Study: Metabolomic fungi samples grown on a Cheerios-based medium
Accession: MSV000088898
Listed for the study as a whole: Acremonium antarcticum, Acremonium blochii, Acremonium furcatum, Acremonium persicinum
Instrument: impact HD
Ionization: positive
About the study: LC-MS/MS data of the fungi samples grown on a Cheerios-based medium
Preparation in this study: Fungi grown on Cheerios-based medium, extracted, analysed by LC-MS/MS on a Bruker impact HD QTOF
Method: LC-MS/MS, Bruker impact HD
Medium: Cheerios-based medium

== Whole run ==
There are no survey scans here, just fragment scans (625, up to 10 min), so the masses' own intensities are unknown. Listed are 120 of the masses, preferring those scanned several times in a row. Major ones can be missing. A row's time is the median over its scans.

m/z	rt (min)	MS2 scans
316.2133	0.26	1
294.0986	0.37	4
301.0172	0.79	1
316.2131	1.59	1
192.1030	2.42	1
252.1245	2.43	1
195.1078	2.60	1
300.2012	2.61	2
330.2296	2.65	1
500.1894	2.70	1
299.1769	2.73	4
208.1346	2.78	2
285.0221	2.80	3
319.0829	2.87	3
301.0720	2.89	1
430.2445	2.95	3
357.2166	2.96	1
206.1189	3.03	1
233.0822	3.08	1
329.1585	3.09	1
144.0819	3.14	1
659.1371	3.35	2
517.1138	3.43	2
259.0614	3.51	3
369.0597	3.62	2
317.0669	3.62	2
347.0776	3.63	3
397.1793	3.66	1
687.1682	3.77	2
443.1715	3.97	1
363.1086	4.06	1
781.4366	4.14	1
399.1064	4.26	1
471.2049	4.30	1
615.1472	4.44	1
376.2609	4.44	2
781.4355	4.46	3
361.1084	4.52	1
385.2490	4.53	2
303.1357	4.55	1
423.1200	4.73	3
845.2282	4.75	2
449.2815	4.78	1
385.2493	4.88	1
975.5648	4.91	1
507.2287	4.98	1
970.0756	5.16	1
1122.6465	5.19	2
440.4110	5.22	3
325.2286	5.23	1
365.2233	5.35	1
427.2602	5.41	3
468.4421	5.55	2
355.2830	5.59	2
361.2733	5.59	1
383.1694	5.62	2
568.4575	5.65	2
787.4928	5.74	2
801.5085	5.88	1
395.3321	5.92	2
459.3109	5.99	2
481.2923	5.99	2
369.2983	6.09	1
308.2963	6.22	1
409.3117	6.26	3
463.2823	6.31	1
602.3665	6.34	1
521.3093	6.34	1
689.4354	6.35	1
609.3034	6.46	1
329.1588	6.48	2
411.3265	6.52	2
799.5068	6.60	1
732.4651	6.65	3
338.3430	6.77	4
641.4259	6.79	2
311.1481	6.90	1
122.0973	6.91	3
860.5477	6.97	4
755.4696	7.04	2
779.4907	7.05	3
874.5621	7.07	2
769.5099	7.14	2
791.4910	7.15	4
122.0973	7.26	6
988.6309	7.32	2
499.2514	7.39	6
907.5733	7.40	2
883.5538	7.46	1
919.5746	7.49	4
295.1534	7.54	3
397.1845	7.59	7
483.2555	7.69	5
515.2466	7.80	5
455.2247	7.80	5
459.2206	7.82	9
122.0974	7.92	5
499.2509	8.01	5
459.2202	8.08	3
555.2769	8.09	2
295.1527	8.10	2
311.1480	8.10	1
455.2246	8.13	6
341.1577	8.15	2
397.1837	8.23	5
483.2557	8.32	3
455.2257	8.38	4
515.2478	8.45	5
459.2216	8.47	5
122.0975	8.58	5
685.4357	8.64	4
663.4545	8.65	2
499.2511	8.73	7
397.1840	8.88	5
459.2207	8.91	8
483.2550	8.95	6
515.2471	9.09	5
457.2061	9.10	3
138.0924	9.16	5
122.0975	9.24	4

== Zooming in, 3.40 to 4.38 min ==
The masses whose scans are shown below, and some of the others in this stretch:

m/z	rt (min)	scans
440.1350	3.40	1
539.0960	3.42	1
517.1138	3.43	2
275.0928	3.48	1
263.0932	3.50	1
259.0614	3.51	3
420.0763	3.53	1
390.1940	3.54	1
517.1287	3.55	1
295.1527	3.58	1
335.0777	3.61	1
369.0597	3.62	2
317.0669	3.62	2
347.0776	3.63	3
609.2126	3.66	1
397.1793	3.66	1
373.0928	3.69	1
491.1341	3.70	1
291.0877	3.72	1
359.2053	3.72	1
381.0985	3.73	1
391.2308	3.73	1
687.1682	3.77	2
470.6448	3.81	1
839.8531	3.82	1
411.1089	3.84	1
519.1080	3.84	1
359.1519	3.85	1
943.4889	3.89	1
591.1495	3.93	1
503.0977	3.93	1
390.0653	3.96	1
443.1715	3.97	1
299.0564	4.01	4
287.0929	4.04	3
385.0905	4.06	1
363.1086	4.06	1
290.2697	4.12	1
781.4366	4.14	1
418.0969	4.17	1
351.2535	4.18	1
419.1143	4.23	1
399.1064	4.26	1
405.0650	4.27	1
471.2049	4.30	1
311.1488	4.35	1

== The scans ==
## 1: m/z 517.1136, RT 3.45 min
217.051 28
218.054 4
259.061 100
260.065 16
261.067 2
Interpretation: Ion formula probably C28H21O10+. Estimated probability 0.59.
Peaks:
m/z 259.061 C14H11O5+
m/z 217.051 C12H9O4+

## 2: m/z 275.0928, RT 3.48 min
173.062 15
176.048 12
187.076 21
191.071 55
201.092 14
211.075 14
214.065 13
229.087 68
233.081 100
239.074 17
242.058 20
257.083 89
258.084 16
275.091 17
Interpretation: Likely formula C15H14O5 ([M+H]+, ion C15H15O5+). Estimated probability 0.95.
Peaks:
m/z 275.091 precursor
m/z 257.083 C15H13O4+ loss of H2O
m/z 242.058 C14H10O4+•
m/z 239.074 C15H11O3+ loss of 2 H2O
m/z 233.081 C13H13O4+ loss of C2H2O
m/z 229.087 C14H13O3+ loss of CH2O2
m/z 214.065 C13H10O3+•
m/z 201.092 C13H13O2+ loss of C2H2O3
m/z 191.071 C11H11O3+ loss of C4H4O2
m/z 187.076 C12H11O2+ loss of C3H4O3
m/z 176.048 C10H8O3+•
m/z 173.062 C11H9O2+
Chance of each structure for C15H14O5 [M+H]+:
atrochrysone, CC1(O)CC(=O)c2c(cc3cc(O)cc(O)c3c2O)C1: 0.08
3,6,9-trihydroxy-3,7-dimethyl-2H-benzo[f]chromen-1-one, Cc1cc(O)cc2c3c(cc(O)c12)OC(C)(O)CC3=O: 0.07
none of these: 0.85

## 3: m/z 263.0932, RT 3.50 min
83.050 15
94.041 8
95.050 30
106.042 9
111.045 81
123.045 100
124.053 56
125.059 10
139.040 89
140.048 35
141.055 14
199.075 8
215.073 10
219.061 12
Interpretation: Likely formula C14H14O5 ([M+H]+, ion C14H15O5+). Estimated probability 0.99. Class: Benzene and substituted derivatives.
Peaks:
m/z 215.073 C13H11O3+ loss of CH4O2
m/z 141.055 C7H9O3+
m/z 140.048 C7H8O3+•
m/z 139.040 C7H7O3+
m/z 124.053 C7H8O2+•
m/z 111.045 C6H7O2+
m/z 95.050 C6H7O+
m/z 83.050 C5H7O+

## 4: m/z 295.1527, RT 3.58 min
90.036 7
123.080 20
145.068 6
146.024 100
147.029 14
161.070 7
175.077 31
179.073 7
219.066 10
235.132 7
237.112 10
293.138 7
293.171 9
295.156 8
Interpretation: Ion formula probably C16H23O5+. This scan alone may not settle the call. Much of the strong signal is not assigned to this ion.

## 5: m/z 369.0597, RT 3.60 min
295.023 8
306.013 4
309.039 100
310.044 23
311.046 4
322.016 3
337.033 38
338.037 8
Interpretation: Likely formula C17H14O8 ([M+Na]+, ion C17H14NaO8+). Estimated probability 0.98.
Peaks:
m/z 337.033 C16H10NaO7+ loss of CH4O
m/z 309.039 C15H10NaO6+ loss of C2H4O2
m/z 295.023 C14H8NaO6+ loss of C3H6O2
Chance of each structure for C17H14O8 [M+Na]+:
COC(=O)c1cc(O)c2c(c1OC(C)=O)C(=O)C1=C(CC(C)O1)C2=O: 0.09
COC(=O)C1(c2c(OC)oc3cccc(O)c3c2=O)OC=C(C)C1=O: 0.07
Brocaenol B, COC(=O)C12Oc3cccc(O)c3C(=O)C1=C(OC)OC=C(C)C2=O: 0.05
none of these: 0.79

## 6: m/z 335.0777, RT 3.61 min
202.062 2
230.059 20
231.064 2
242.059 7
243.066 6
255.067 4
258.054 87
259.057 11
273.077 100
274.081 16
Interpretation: Tentatively COc1cc(O)cc(C(=O)O)c1Oc1cc(C)cc(O)c1C(=O)O or a related isomer (C16H14O8, [M+H]+). Estimated probability 0.51.
Peaks:
m/z 273.077 C15H13O5+ loss of CH2O3
m/z 258.054 C14H10O5+•
m/z 243.066 C14H11O4+ loss of C2H4O4
m/z 230.059 C13H10O4+•
Chance of each structure for C16H14O8 [M+H]+:
COc1cc(O)cc(C(=O)O)c1Oc1cc(C)cc(O)c1C(=O)O: 0.24
Barceloneic acid B, COc1cc(O)c(Oc2cc(C)cc(O)c2C(=O)O)c(C(=O)O)c1: 0.10
none of these: 0.66

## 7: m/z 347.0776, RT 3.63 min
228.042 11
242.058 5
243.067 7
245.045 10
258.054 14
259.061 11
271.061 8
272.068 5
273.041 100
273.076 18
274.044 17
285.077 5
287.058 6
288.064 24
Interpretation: Elutes with scan 5, and together they fit one molecule, C17H14O8, as [M+Na]+ there and [M+H]+ here. That would make the ion C17H15O8+.
Peaks:
m/z 288.064 C15H12O6+•
m/z 287.058 C15H11O6+ loss of C2H4O2
m/z 285.077 C16H13O5+ loss of CH2O3
m/z 273.076 C15H13O5+ loss of C2H2O3
m/z 273.041 C14H9O6+ loss of C3H6O2
m/z 271.061 C15H11O5+ loss of C2H4O3
m/z 259.061 C14H11O5+ loss of C3H4O3
m/z 258.054 C14H10O5+•
m/z 245.045 C13H9O5+
m/z 243.067 C14H11O4+
m/z 228.042 C13H8O4+•
Chance of each structure for C17H14O8 [M+H]+:
COC(=O)C1=CC(=O)C=C(OC)C12OC(=O)c1c(O)cc(C)cc1O2: 0.14
none of these: 0.86

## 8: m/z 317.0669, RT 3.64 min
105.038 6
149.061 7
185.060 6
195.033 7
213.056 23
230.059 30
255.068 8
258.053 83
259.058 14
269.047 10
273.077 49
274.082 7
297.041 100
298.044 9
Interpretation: Appears at about the same time as scan 6, and together they fit one molecule, C16H14O8, as [M+H]+ there and [M+H-H2O]+ here. The ion is then C16H13O7+.
Peaks:
m/z 273.077 C15H13O5+ loss of CO2
m/z 269.047 C15H9O5+ loss of CH4O2
m/z 258.053 C14H10O5+•
m/z 255.068 C15H11O4+ loss of CH2O3
m/z 230.059 C13H10O4+•
m/z 213.056 C13H9O3+
m/z 149.061 C9H9O2+

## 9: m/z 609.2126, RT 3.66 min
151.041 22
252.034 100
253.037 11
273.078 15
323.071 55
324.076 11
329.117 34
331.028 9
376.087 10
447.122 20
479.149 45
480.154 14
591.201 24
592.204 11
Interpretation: Neutral losses: H2O to 591.201. Ranked ion formulas (unconfirmed): C22H38N2NaO16+, score 0.28; C31H33N2O11+, score 0.12.

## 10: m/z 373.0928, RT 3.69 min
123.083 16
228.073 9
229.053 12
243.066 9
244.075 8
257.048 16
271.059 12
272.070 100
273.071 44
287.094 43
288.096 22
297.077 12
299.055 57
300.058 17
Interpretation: Likely formula C19H16O8 ([M+H]+, ion C19H17O8+). Estimated probability 0.93.
Peaks:
m/z 299.055 C16H11O6+ loss of C3H6O2
m/z 297.077 C17H13O5+ loss of C2H4O3
m/z 287.094 C16H15O5+ loss of C3H2O3
m/z 272.070 C15H12O5+•
m/z 257.048 C14H9O5+
m/z 243.066 C14H11O4+
m/z 229.053 C13H9O4+
Chance of each structure for C19H18O9 [M+H-H2O]+:
COC(=O)c1cc(O)cc(OC)c1Oc1cc(C)cc(OC(C)=O)c1C(=O)O: 0.18
none of these: 0.82

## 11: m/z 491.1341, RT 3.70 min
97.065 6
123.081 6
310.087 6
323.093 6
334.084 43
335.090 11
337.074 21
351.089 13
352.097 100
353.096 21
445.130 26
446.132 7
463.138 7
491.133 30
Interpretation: Neutral losses: CH2O2 to 445.130. Ranked ion formulas (unconfirmed): C22H23N2O11+, score 0.41.

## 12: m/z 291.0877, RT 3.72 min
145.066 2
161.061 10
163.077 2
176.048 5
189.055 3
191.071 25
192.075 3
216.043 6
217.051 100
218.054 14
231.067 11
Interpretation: Likely formula C15H14O6 ([M+H]+, ion C15H15O6+). Estimated probability 0.99.
Peaks:
m/z 231.067 C13H11O4+ loss of C2H4O2
m/z 217.051 C12H9O4+ loss of C3H6O2
m/z 191.071 C11H11O3+
m/z 161.061 C10H9O2+
Chance of each structure for C15H14O6 [M+H]+:
COC(=O)CC(=O)c1c(C)cc2cc(O)cc(O)c2c1O: 0.12
none of these: 0.88

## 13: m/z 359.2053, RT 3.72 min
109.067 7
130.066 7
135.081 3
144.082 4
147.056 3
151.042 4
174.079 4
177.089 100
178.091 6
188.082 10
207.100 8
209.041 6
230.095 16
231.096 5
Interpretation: Ion formula probably C22H31O2S+. This scan alone may not settle the call. Much of the strong signal is not assigned to this ion.

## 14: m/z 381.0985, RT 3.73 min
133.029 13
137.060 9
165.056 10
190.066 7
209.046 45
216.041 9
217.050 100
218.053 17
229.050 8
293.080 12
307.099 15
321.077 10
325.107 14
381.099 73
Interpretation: Likely formula C21H16O7 ([M+H]+, ion C21H17O7+). Estimated probability 0.97.
Peaks:
m/z 381.099 precursor
m/z 321.077 C19H13O5+ loss of C2H4O2
m/z 307.099 C19H15O4+ loss of C2H2O3
m/z 229.050 C13H9O4+
m/z 217.050 C12H9O4+
m/z 209.046 C10H9O5+
m/z 165.056 C9H9O3+
m/z 137.060 C8H9O2+
m/z 133.029 C8H5O2+

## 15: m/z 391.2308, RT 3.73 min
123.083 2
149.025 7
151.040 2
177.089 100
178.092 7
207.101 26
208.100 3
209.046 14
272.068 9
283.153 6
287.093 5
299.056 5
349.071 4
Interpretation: Likely Hexa(methoxymethyl)melamine, COCN(COC)c1nc(N(COC)COC)nc(N(COC)COC)n1 (C15H30N6O6, [M+H]+). Estimated probability 0.88. Class: Organonitrogen compounds.
Peaks:
m/z 207.101 C8H11N6O+
m/z 149.025 C8H5O3+
Chance of each structure for C15H30N6O6 [M+H]+:
Hexa(methoxymethyl)melamine, COCN(COC)c1nc(N(COC)COC)nc(N(COC)COC)n1: 0.88
none of these: 0.12

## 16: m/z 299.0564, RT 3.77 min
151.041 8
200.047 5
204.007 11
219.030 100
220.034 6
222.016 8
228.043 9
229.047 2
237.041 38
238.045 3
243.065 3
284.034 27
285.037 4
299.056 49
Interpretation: Ion formula probably C16H11O6+. Estimated probability 0.77.
Peaks:
m/z 299.056 precursor
m/z 284.034 C15H8O6+•
m/z 219.030 C11H7O5+ loss of C5H4O
m/z 151.041 C8H7O3+

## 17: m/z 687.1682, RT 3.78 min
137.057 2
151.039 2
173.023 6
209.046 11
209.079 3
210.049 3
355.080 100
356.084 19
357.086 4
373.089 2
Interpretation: The ion is C34H32NaO14+. Estimated probability 0.98. Class: Benzene and substituted derivatives.
Peaks:
m/z 209.046 C10H9O5+
m/z 173.023 C8H6NaO3+

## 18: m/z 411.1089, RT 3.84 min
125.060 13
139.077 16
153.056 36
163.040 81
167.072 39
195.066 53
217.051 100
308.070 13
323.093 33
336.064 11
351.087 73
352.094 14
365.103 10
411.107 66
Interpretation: The ion is C22H19O8+. Estimated probability 0.98.
Peaks:
m/z 411.107 precursor
m/z 365.103 C21H17O6+ loss of CH2O2
m/z 351.087 C20H15O6+ loss of C2H4O2
m/z 336.064 C19H12O6+•
m/z 323.093 C19H15O5+ loss of C3H4O3
m/z 308.070 C18H12O5+•
m/z 217.051 C12H9O4+
m/z 195.066 C10H11O4+
m/z 167.072 C9H11O3+
m/z 163.040 C9H7O3+
m/z 153.056 C8H9O3+
m/z 139.077 C8H11O2+
m/z 125.060 C7H9O2+

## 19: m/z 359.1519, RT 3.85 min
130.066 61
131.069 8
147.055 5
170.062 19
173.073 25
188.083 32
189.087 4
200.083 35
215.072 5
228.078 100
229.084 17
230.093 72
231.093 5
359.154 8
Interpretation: Likely formula C21H18N4O2 ([M+H]+, ion C21H19N4O2+). Estimated probability 0.98. Class: Diazanaphthalenes.
Peaks:
m/z 359.154 precursor
m/z 231.093 C16H11N2+
m/z 230.093 C12H12N3O2+
m/z 228.078 C12H10N3O2+
m/z 200.083 C11H10N3O+
m/z 188.083 C10H10N3O+
m/z 173.073 C10H9N2O+
m/z 170.062 C11H8NO+
m/z 130.066 C9H8N+

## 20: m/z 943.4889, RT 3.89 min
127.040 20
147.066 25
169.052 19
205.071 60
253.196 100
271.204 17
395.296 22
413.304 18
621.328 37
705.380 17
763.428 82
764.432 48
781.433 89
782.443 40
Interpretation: Neutral losses: C6H10O5 to 781.433, C6H12O6 to 763.428.

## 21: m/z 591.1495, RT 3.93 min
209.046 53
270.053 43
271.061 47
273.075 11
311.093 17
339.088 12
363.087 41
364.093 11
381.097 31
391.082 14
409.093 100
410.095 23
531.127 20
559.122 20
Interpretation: Neutral losses: CH4O to 559.122, C2H4O2 to 531.127. Ranked ion formulas (unconfirmed): C24H32O15P+, score 0.22; C29H28NaO12+, score 0.08.

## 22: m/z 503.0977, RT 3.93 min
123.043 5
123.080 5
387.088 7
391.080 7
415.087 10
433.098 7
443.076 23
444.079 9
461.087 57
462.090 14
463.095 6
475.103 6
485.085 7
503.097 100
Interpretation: Ion formula probably C27H19O10+. Estimated probability 0.59.
Peaks:
m/z 503.097 precursor
m/z 475.103 C26H19O9+ loss of CO
m/z 461.087 C25H17O9+ loss of C2H2O
m/z 443.076 C25H15O8+ loss of C2H4O2
m/z 433.098 C24H17O8+ loss of C3H2O2
m/z 415.087 C24H15O7+ loss of C3H4O3
m/z 387.088 C23H15O6+
Chance of each structure:
Cc1cc(=O)c2c(O)c3c(O)cc(O)c(-c4c(O)cc(O)c5c(O)c6c(cc45)OCCC6=O)c3cc2o1 as [M+H]+ (in silico): 0.11
2',7'-bis-(2-carboxyethyl)-6-carboxyfluorescein, O=C(O)CCc1cc2c(-c3cc(C(=O)O)ccc3C(=O)O)c3cc(CCC(=O)O)c(=O)cc-3oc2cc1O as [M+H-H2O]+: 0.04
none of these: 0.85

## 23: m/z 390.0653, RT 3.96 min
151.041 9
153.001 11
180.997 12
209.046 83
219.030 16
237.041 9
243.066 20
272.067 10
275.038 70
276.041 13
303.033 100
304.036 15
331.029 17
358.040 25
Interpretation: Likely formula C18H15NO7S ([M+H]+, ion C18H16NO7S+). Estimated probability 0.78.
Peaks:
m/z 358.040 C17H12NO6S+ loss of CH4O
m/z 331.029 C16H11O6S+ loss of C2H5NO
m/z 243.066 C14H11O4+
m/z 237.041 C11H9O6+
m/z 219.030 C11H7O5+
m/z 209.046 C10H9O5+
m/z 180.997 C8H5O3S+
m/z 153.001 C7H5O2S+
m/z 151.041 C8H7O3+

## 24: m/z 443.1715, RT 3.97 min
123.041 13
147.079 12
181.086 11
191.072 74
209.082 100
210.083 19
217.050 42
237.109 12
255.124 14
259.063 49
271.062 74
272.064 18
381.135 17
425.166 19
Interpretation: The ion is C24H27O8+. Estimated probability 0.94.
Peaks:
m/z 425.166 C24H25O7+ loss of H2O
m/z 381.135 C22H21O6+ loss of C2H6O2
m/z 271.062 C15H11O5+
m/z 259.063 C14H11O5+
m/z 255.124 C13H19O5+
m/z 217.050 C12H9O4+
m/z 209.082 C11H13O4+
m/z 191.072 C11H11O3+
m/z 181.086 C10H13O3+

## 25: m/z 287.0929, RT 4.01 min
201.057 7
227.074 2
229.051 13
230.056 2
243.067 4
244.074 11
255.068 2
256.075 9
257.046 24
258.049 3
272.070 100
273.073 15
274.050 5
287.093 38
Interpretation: The ion is C16H15O5+. Estimated probability 1.00.
Peaks:
m/z 287.093 precursor
m/z 272.070 C15H12O5+•
m/z 257.046 C14H9O5+ loss of C2H6
m/z 244.074 C14H12O4+•
m/z 243.067 C14H11O4+ loss of C2H4O
m/z 229.051 C13H9O4+ loss of C3H6O
m/z 201.057 C12H9O3+ loss of C4H6O2

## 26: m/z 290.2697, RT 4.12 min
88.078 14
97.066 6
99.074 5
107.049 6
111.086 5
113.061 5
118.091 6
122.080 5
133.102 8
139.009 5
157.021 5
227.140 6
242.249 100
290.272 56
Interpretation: Ion formula probably C16H36NO3+. This scan alone may not settle the call. Estimated probability 0.79.
Peaks:
m/z 290.272 precursor
m/z 242.249 C15H32NO+ loss of CH4O2
m/z 133.102 C10H13+
m/z 113.061 C6H9O2+
m/z 97.066 C6H9O+

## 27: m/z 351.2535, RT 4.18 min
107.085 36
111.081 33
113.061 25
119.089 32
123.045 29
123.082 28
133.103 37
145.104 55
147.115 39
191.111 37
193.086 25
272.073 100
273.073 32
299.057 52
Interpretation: The ion is C21H35O4+. Much of the strong signal is not assigned to this ion.

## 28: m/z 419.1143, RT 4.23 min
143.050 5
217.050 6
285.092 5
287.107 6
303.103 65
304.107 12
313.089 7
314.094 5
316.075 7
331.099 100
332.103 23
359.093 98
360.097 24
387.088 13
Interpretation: Likely formula C24H18O7 ([M+H]+, ion C24H19O7+). Estimated probability 0.91.
Peaks:
m/z 387.088 C23H15O6+ loss of CH4O
m/z 359.093 C22H15O5+ loss of C2H4O2
m/z 331.099 C21H15O4+ loss of C3H4O3
m/z 313.089 C21H13O3+
m/z 303.103 C20H15O3+
m/z 287.107 C20H15O2+
m/z 285.092 C20H13O2+
m/z 217.050 C12H9O4+
m/z 143.050 C10H7O+

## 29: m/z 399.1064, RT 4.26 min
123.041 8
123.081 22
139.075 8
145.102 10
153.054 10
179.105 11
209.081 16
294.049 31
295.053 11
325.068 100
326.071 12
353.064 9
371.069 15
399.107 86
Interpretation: Ion formula probably C19H20NaO8+.

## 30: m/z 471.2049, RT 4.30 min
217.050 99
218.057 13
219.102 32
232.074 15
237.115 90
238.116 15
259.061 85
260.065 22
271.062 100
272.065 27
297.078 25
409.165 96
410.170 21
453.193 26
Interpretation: Not annotated.

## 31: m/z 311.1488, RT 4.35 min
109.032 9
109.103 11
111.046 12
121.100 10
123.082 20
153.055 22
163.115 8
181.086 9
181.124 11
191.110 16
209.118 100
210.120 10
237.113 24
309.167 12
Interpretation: Likely formula C16H22O6 ([M+H]+, ion C16H23O6+). This scan alone may not settle the call. Estimated probability 0.74.
Peaks:
m/z 237.113 C13H17O4+ loss of C3H6O2
m/z 209.118 C12H17O3+
m/z 181.124 C11H17O2+
m/z 153.055 C8H9O3+
m/z 123.082 C8H11O+
m/z 111.046 C6H7O2+

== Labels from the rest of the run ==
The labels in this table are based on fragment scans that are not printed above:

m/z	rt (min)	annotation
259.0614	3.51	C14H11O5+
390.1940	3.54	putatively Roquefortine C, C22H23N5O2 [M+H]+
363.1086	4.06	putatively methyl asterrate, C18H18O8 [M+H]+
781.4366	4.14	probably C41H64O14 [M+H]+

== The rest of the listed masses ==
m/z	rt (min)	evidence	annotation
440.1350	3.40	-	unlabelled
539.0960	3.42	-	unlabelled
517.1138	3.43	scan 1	tentatively C28H21O10+
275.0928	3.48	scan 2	probably C15H14O5 [M+H]+
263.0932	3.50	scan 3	probably C14H14O5 [M+H]+
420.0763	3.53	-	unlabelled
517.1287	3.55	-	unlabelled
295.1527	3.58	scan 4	tentatively C16H23O5+ (the spectrum may be mixed)
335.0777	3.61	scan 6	tentatively COc1cc(O)cc(C(=O)O)c1Oc1cc(C)cc(O)c1C(=O)O or an isomer, C16H14O8 [M+H]+
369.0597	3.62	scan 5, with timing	probably [M+Na]+ of the molecule that gives 347.0776 (C17H14O8)
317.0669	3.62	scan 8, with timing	probably [M+H-H2O]+ of the molecule that gives 335.0777 (tentatively COc1cc(O)cc(C(=O)O)c1Oc1cc(C)cc(O)c1C(=O)O or an isomer)
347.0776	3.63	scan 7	probably C17H14O8 [M+H]+
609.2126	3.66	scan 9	unlabelled
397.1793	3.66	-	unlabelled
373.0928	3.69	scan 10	probably C19H16O8 [M+H]+
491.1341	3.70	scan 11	unlabelled
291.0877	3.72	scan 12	probably C15H14O6 [M+H]+
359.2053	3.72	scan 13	tentatively C22H31O2S+ (the spectrum may be mixed)
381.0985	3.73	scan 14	probably C21H16O7 [M+H]+
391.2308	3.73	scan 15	likely Hexa(methoxymethyl)melamine, C15H30N6O6 [M+H]+, usually a lab contaminant
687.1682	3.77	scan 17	C34H32NaO14+
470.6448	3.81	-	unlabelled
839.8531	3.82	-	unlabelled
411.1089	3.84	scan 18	C22H19O8+
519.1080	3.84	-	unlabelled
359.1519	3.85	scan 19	probably C21H18N4O2 [M+H]+
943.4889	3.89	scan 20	unlabelled
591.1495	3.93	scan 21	unlabelled
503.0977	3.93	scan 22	tentatively C27H19O10+
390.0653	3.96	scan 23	probably C18H15NO7S [M+H]+
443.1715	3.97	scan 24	C24H27O8+
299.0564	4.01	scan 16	tentatively C16H11O6+
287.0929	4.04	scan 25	C16H15O5+
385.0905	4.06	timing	probably [M+Na]+ of the molecule that gives 363.1086 (putatively methyl asterrate)
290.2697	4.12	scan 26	tentatively C16H36NO3+
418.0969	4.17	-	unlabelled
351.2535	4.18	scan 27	probably C21H35O4+ (the spectrum may be mixed)
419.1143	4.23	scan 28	probably C24H18O7 [M+H]+
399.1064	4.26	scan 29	tentatively C19H20NaO8+
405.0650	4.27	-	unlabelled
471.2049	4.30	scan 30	unlabelled
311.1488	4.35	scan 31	probably C16H22O6 [M+H]+

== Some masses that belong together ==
- At 3.61 min, 2 masses probably come from one molecule, tentatively COc1cc(O)cc(C(=O)O)c1Oc1cc(C)cc(O)c1C(=O)O or an isomer (C16H14O8): 335.0777 [M+H]+ and 317.0669 [M+H-H2O]+.
- At 3.63 min, 2 masses probably come from one molecule, C17H14O8: 347.0776 [M+H]+ and 369.0597 [M+Na]+.
- At 4.06 min, 2 masses probably come from one molecule, putatively methyl asterrate (C18H18O8): 363.1086 [M+H]+ and 385.0905 [M+Na]+.